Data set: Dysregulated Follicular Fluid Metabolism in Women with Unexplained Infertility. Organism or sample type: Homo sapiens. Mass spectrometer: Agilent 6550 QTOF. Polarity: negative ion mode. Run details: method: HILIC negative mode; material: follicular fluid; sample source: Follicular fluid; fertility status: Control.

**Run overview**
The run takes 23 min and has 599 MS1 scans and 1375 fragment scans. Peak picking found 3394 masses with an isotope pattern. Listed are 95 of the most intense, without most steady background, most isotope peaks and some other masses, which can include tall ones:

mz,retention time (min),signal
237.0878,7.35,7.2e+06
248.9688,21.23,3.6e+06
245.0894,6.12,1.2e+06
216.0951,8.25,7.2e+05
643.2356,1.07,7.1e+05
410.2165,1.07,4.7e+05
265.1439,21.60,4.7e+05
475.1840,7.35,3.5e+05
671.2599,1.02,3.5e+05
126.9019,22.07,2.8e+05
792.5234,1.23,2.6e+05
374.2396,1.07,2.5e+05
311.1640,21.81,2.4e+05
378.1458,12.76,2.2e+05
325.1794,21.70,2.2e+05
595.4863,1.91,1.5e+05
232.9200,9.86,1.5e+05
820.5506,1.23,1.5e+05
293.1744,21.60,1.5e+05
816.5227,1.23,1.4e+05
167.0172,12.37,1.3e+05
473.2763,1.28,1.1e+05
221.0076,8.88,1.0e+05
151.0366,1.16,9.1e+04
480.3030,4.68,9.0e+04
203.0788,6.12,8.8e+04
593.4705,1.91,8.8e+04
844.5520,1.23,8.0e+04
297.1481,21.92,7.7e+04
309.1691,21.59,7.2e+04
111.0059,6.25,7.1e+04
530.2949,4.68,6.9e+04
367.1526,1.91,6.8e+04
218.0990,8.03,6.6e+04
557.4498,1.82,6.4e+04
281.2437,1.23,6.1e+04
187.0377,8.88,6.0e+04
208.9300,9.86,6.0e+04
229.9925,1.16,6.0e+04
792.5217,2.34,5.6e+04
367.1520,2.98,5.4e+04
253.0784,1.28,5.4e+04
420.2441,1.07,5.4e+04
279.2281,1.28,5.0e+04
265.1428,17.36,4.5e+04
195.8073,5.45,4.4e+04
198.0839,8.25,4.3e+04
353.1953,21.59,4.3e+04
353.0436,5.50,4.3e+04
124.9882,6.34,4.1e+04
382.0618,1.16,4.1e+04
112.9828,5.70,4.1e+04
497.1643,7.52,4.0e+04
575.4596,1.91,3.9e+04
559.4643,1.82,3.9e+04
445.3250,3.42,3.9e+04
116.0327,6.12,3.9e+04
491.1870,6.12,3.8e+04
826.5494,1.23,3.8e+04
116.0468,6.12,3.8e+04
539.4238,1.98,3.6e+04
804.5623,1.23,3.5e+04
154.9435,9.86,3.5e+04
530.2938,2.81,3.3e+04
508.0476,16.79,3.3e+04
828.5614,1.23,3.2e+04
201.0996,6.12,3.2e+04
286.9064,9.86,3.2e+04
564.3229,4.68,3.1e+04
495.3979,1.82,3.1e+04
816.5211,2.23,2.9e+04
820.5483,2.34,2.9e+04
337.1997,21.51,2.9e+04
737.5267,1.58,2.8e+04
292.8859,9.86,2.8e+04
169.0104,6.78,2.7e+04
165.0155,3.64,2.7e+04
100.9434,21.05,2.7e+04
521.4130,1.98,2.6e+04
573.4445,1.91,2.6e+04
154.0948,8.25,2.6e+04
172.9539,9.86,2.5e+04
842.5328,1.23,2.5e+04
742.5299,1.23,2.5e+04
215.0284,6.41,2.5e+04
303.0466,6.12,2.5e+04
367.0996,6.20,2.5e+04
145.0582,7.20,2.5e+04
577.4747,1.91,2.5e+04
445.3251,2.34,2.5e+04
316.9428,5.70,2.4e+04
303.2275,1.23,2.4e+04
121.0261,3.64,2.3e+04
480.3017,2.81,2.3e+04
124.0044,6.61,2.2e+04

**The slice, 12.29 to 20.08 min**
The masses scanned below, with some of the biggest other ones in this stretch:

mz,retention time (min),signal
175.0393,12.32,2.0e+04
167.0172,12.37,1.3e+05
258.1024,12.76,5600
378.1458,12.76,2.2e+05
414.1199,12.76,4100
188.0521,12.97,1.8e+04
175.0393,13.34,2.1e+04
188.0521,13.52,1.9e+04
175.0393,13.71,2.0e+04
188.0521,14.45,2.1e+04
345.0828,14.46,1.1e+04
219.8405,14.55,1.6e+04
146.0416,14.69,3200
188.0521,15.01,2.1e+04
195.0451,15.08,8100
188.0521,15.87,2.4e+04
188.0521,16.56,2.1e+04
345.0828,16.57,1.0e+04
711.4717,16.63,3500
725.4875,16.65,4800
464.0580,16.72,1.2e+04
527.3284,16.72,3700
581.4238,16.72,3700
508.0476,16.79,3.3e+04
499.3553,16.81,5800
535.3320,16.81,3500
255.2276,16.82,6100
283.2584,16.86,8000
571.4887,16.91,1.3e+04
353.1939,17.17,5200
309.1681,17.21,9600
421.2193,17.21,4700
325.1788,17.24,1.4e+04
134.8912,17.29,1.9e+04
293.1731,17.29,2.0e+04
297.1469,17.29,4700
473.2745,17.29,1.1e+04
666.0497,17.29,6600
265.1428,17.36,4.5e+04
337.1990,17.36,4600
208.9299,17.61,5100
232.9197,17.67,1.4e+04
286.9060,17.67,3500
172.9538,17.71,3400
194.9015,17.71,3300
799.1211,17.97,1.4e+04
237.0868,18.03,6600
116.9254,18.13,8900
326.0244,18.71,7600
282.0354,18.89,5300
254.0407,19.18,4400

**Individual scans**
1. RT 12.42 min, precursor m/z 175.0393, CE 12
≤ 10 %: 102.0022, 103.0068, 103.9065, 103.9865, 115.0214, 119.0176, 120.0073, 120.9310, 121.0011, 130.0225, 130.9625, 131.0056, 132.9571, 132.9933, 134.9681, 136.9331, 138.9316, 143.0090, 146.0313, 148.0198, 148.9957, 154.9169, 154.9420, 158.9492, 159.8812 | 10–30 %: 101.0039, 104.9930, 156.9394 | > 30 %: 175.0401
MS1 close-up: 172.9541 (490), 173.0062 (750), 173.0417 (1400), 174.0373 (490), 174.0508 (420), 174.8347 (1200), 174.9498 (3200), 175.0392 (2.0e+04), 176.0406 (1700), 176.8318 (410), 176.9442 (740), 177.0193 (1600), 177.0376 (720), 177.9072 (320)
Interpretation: Tentative composition C10H7O3-. This scan alone may not settle the call.

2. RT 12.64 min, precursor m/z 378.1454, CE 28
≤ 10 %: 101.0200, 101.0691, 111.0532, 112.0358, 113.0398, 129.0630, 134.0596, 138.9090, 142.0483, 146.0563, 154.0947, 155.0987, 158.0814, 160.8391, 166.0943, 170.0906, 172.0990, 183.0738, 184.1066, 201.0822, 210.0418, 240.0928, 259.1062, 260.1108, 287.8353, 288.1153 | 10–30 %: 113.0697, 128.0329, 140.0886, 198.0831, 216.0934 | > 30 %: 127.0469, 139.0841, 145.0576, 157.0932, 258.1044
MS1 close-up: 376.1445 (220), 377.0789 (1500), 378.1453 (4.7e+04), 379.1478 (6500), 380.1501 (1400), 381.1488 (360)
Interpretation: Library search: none. No confident formula. Precursor loses C6H10O5 to 216.0934, C6H12O6 to 198.0831.

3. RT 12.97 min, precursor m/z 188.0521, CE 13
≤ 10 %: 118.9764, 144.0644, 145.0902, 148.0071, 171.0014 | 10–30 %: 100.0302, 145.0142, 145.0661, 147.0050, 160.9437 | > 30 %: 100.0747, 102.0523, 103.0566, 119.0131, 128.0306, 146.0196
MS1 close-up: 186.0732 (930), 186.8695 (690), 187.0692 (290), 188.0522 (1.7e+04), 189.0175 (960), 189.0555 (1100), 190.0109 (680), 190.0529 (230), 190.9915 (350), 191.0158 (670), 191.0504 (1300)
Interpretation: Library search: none. No confident formula. Precursor loses C2H4O2 to 128.0306, C3H2O3 to 102.0523.

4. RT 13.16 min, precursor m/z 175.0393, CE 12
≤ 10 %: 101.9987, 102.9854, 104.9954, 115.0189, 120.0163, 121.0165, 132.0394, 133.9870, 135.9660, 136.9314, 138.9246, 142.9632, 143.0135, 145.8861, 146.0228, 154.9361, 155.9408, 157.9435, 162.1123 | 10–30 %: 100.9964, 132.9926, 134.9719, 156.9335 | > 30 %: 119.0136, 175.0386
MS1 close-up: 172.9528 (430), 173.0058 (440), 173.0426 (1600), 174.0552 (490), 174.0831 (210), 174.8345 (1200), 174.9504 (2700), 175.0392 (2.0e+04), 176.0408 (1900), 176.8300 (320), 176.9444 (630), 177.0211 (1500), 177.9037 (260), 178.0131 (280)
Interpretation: The ion is C10H7O3-. This scan alone may not settle the call.

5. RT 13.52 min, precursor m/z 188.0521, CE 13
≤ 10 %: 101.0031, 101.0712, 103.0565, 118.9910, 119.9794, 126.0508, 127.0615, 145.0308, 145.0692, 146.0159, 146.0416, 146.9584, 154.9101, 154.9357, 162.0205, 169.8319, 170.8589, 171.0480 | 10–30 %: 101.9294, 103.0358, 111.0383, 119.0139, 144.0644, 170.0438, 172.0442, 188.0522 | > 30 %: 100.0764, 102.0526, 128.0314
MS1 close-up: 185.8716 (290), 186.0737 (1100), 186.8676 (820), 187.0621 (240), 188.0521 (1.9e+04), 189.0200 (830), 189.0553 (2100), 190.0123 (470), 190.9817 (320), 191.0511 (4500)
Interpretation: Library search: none. No confident formula. Precursor loses C2H4O2 to 128.0314, C3H2O3 to 102.0526.

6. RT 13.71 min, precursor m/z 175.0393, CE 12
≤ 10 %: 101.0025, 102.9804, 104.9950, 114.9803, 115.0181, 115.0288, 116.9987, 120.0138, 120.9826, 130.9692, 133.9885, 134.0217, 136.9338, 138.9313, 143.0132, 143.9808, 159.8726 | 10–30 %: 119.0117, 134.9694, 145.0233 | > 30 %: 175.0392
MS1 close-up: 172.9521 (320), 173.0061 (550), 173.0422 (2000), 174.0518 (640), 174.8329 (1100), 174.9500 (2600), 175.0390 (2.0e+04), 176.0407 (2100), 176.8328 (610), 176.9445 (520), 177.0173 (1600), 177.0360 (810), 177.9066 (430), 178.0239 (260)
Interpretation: Tentative composition C10H7O3-. This scan alone may not settle the call.

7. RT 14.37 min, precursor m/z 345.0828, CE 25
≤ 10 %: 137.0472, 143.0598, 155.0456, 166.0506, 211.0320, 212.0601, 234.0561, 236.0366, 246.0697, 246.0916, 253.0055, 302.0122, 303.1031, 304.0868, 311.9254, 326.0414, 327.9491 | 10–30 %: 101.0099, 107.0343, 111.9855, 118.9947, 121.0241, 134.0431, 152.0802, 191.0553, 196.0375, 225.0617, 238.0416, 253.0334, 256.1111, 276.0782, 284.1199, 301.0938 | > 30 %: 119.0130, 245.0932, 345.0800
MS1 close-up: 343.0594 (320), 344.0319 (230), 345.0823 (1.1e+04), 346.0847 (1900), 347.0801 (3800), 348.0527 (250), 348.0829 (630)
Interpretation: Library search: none. No confident formula. Precursor loses CO2 to 301.0938. Small ions: 143.0598 C9H7N2-.

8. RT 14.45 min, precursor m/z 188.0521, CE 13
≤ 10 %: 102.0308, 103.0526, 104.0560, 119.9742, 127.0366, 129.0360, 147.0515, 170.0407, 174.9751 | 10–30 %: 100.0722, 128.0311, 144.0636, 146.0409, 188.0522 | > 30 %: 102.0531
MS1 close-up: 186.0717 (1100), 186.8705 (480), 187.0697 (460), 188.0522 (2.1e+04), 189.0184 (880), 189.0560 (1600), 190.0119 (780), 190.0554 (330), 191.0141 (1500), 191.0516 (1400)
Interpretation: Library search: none. No confident formula. Precursor loses C2H2O to 146.0409, CO2 to 144.0636, C2H4O2 to 128.0311, C3H2O3 to 102.0531.

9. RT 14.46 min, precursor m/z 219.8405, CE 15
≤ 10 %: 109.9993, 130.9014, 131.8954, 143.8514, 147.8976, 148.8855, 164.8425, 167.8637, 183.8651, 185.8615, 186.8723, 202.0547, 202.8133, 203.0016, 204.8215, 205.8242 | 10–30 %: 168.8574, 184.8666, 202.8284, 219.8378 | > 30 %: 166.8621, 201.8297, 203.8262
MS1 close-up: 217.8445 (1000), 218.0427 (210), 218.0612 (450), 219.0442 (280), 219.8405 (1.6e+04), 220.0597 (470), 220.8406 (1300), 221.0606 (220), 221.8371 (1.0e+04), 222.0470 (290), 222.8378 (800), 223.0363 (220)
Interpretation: Likely inorganic or metal-containing ion. Estimated probability 0.80.

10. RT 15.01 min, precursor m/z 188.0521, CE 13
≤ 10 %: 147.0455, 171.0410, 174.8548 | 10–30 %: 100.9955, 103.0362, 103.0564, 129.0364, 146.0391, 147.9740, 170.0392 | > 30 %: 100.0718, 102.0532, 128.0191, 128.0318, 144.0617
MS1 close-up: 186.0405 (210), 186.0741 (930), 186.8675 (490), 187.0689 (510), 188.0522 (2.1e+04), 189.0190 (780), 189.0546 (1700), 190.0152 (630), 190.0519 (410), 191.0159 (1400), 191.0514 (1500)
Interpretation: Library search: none. No confident formula. Precursor loses CO2 to 144.0617, C2H4O2 to 128.0318, C3H2O3 to 102.0532.

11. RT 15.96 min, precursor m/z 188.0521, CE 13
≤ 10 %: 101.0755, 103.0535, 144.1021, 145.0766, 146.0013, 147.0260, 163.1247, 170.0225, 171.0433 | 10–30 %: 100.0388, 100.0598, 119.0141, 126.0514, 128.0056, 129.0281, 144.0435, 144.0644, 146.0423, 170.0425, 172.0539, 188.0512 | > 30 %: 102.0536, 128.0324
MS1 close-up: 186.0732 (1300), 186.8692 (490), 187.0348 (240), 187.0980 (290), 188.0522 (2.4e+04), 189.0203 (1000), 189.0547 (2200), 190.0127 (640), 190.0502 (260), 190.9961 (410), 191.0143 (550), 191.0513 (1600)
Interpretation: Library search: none. No confident formula. Precursor loses H2O to 170.0425, C2H2O to 146.0423, C2H4O2 to 128.0324.

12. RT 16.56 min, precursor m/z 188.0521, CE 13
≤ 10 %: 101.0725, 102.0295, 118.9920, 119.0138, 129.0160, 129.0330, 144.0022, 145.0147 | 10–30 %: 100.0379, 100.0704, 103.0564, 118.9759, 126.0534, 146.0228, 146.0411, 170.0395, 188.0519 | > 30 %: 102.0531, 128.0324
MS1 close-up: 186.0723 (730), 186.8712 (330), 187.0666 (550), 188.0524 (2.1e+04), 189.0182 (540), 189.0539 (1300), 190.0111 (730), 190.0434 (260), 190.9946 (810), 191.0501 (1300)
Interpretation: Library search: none. No confident formula. Precursor loses C2H2O to 146.0411, C2H4O2 to 128.0324, C3H2O3 to 102.0531.

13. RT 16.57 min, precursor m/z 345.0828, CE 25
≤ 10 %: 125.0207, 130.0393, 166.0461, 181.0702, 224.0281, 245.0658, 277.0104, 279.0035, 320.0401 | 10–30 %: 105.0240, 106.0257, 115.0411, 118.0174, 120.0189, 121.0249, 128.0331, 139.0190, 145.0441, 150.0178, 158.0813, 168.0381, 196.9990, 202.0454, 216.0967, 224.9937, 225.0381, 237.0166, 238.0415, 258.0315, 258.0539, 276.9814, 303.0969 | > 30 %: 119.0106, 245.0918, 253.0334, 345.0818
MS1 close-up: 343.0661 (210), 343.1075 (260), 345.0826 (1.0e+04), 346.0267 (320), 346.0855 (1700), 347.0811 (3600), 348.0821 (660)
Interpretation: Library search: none. No confident formula. Small ions: 158.0813 C7H12NO3-, 130.0393 C7H4N3-.

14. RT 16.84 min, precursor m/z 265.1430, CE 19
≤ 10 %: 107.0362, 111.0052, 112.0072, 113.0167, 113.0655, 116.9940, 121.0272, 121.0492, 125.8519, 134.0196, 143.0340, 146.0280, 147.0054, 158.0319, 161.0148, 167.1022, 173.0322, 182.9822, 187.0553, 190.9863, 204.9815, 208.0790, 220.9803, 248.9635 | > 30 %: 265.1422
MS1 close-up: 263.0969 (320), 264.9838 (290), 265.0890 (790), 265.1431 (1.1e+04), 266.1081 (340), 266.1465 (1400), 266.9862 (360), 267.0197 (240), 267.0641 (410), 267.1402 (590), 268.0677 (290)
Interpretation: Tentative composition C15H21O4-.

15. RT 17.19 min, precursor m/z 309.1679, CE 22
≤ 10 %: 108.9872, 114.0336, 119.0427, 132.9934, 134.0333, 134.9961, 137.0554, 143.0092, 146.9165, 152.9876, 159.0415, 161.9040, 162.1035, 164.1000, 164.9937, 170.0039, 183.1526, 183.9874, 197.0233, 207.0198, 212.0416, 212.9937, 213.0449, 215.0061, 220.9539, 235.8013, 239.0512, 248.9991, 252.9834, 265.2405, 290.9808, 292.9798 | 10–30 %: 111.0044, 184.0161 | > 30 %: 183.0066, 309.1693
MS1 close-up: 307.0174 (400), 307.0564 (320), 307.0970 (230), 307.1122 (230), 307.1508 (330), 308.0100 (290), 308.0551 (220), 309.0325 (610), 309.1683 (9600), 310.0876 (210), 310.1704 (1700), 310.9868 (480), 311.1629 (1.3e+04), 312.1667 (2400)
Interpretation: Tentative composition C17H25O5-. Much of the strong signal is not assigned to this ion.

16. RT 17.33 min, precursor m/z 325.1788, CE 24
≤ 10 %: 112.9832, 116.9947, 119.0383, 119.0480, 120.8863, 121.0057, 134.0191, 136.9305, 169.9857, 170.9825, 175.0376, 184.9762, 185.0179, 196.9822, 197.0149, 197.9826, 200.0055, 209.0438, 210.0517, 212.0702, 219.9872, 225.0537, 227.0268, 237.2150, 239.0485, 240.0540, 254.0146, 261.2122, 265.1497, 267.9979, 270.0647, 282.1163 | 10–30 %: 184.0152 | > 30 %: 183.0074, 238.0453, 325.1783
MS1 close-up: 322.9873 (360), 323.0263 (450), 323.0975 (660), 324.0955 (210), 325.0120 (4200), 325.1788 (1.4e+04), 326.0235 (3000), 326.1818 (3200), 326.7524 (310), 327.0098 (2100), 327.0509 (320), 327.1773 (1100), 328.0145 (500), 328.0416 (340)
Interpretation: Tentative composition C21H25O3-. Estimated probability 0.79.
Assigned peaks: 175.0376 C10H7O3-; 225.0537 C14H9O3-; 325.1783 C21H25O3- (precursor)

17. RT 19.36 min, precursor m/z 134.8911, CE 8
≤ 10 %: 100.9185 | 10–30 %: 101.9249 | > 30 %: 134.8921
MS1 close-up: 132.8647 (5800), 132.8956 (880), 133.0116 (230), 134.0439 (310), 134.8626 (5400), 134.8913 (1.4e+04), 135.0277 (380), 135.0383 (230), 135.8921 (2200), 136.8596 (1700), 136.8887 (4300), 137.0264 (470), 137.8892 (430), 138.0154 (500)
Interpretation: Likely inorganic or metal-containing ion. This scan alone may not settle the call. Estimated probability 0.78.

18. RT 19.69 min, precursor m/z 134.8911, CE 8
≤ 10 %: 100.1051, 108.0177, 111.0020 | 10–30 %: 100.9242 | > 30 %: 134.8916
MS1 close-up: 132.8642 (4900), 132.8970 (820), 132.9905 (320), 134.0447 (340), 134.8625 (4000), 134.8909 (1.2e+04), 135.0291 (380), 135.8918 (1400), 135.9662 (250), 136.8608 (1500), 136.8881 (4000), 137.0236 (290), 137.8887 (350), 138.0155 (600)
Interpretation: Likely inorganic or metal-containing ion. This scan alone may not settle the call. Estimated probability 0.78.

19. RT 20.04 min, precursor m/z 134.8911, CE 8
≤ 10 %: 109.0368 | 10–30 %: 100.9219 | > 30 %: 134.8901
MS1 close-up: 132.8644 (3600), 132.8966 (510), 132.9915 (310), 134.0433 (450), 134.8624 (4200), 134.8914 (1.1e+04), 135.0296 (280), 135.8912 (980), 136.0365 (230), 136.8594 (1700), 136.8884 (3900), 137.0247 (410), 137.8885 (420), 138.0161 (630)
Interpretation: Likely inorganic or metal-containing ion. This scan alone may not settle the call. Estimated probability 0.78.

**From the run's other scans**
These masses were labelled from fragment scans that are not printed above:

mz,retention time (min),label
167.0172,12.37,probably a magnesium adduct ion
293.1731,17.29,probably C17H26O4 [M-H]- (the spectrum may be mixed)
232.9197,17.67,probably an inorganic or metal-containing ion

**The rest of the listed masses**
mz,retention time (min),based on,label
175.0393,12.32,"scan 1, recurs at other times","tentatively C10H7O3- (perhaps background, or a peak's tail)"
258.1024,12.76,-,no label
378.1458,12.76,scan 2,no label
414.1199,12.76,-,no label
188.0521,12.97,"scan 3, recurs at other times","no label (perhaps background, or a peak's tail)"
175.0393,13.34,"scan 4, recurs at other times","probably C10H7O3- (perhaps background, or a peak's tail)"
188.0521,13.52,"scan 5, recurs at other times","no label (perhaps background, or a peak's tail)"
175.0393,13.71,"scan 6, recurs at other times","tentatively C10H7O3- (perhaps background, or a peak's tail)"
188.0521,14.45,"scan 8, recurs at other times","no label (perhaps background, or a peak's tail)"
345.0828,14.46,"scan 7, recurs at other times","no label (perhaps background, or a peak's tail)"
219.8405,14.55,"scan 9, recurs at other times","probably an inorganic or metal-containing ion (perhaps background, or a peak's tail)"
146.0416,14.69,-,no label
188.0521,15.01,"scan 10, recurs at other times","no label (perhaps background, or a peak's tail)"
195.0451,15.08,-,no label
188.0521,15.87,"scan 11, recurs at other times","no label (perhaps background, or a peak's tail)"
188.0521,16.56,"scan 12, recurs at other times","no label (perhaps background, or a peak's tail)"
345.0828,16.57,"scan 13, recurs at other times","no label (perhaps background, or a peak's tail)"
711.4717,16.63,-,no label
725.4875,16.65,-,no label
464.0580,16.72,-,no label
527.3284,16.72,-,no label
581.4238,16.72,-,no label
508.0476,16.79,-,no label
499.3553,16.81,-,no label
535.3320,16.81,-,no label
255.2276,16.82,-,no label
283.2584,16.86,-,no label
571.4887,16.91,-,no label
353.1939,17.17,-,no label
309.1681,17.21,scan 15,tentatively C17H25O5- (the spectrum may be mixed)
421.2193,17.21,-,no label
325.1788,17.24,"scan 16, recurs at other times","tentatively C21H25O3- (perhaps background, or a peak's tail)"
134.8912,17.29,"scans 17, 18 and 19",probably an inorganic or metal-containing ion
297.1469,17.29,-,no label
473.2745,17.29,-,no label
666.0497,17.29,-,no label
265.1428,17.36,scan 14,tentatively C15H21O4-
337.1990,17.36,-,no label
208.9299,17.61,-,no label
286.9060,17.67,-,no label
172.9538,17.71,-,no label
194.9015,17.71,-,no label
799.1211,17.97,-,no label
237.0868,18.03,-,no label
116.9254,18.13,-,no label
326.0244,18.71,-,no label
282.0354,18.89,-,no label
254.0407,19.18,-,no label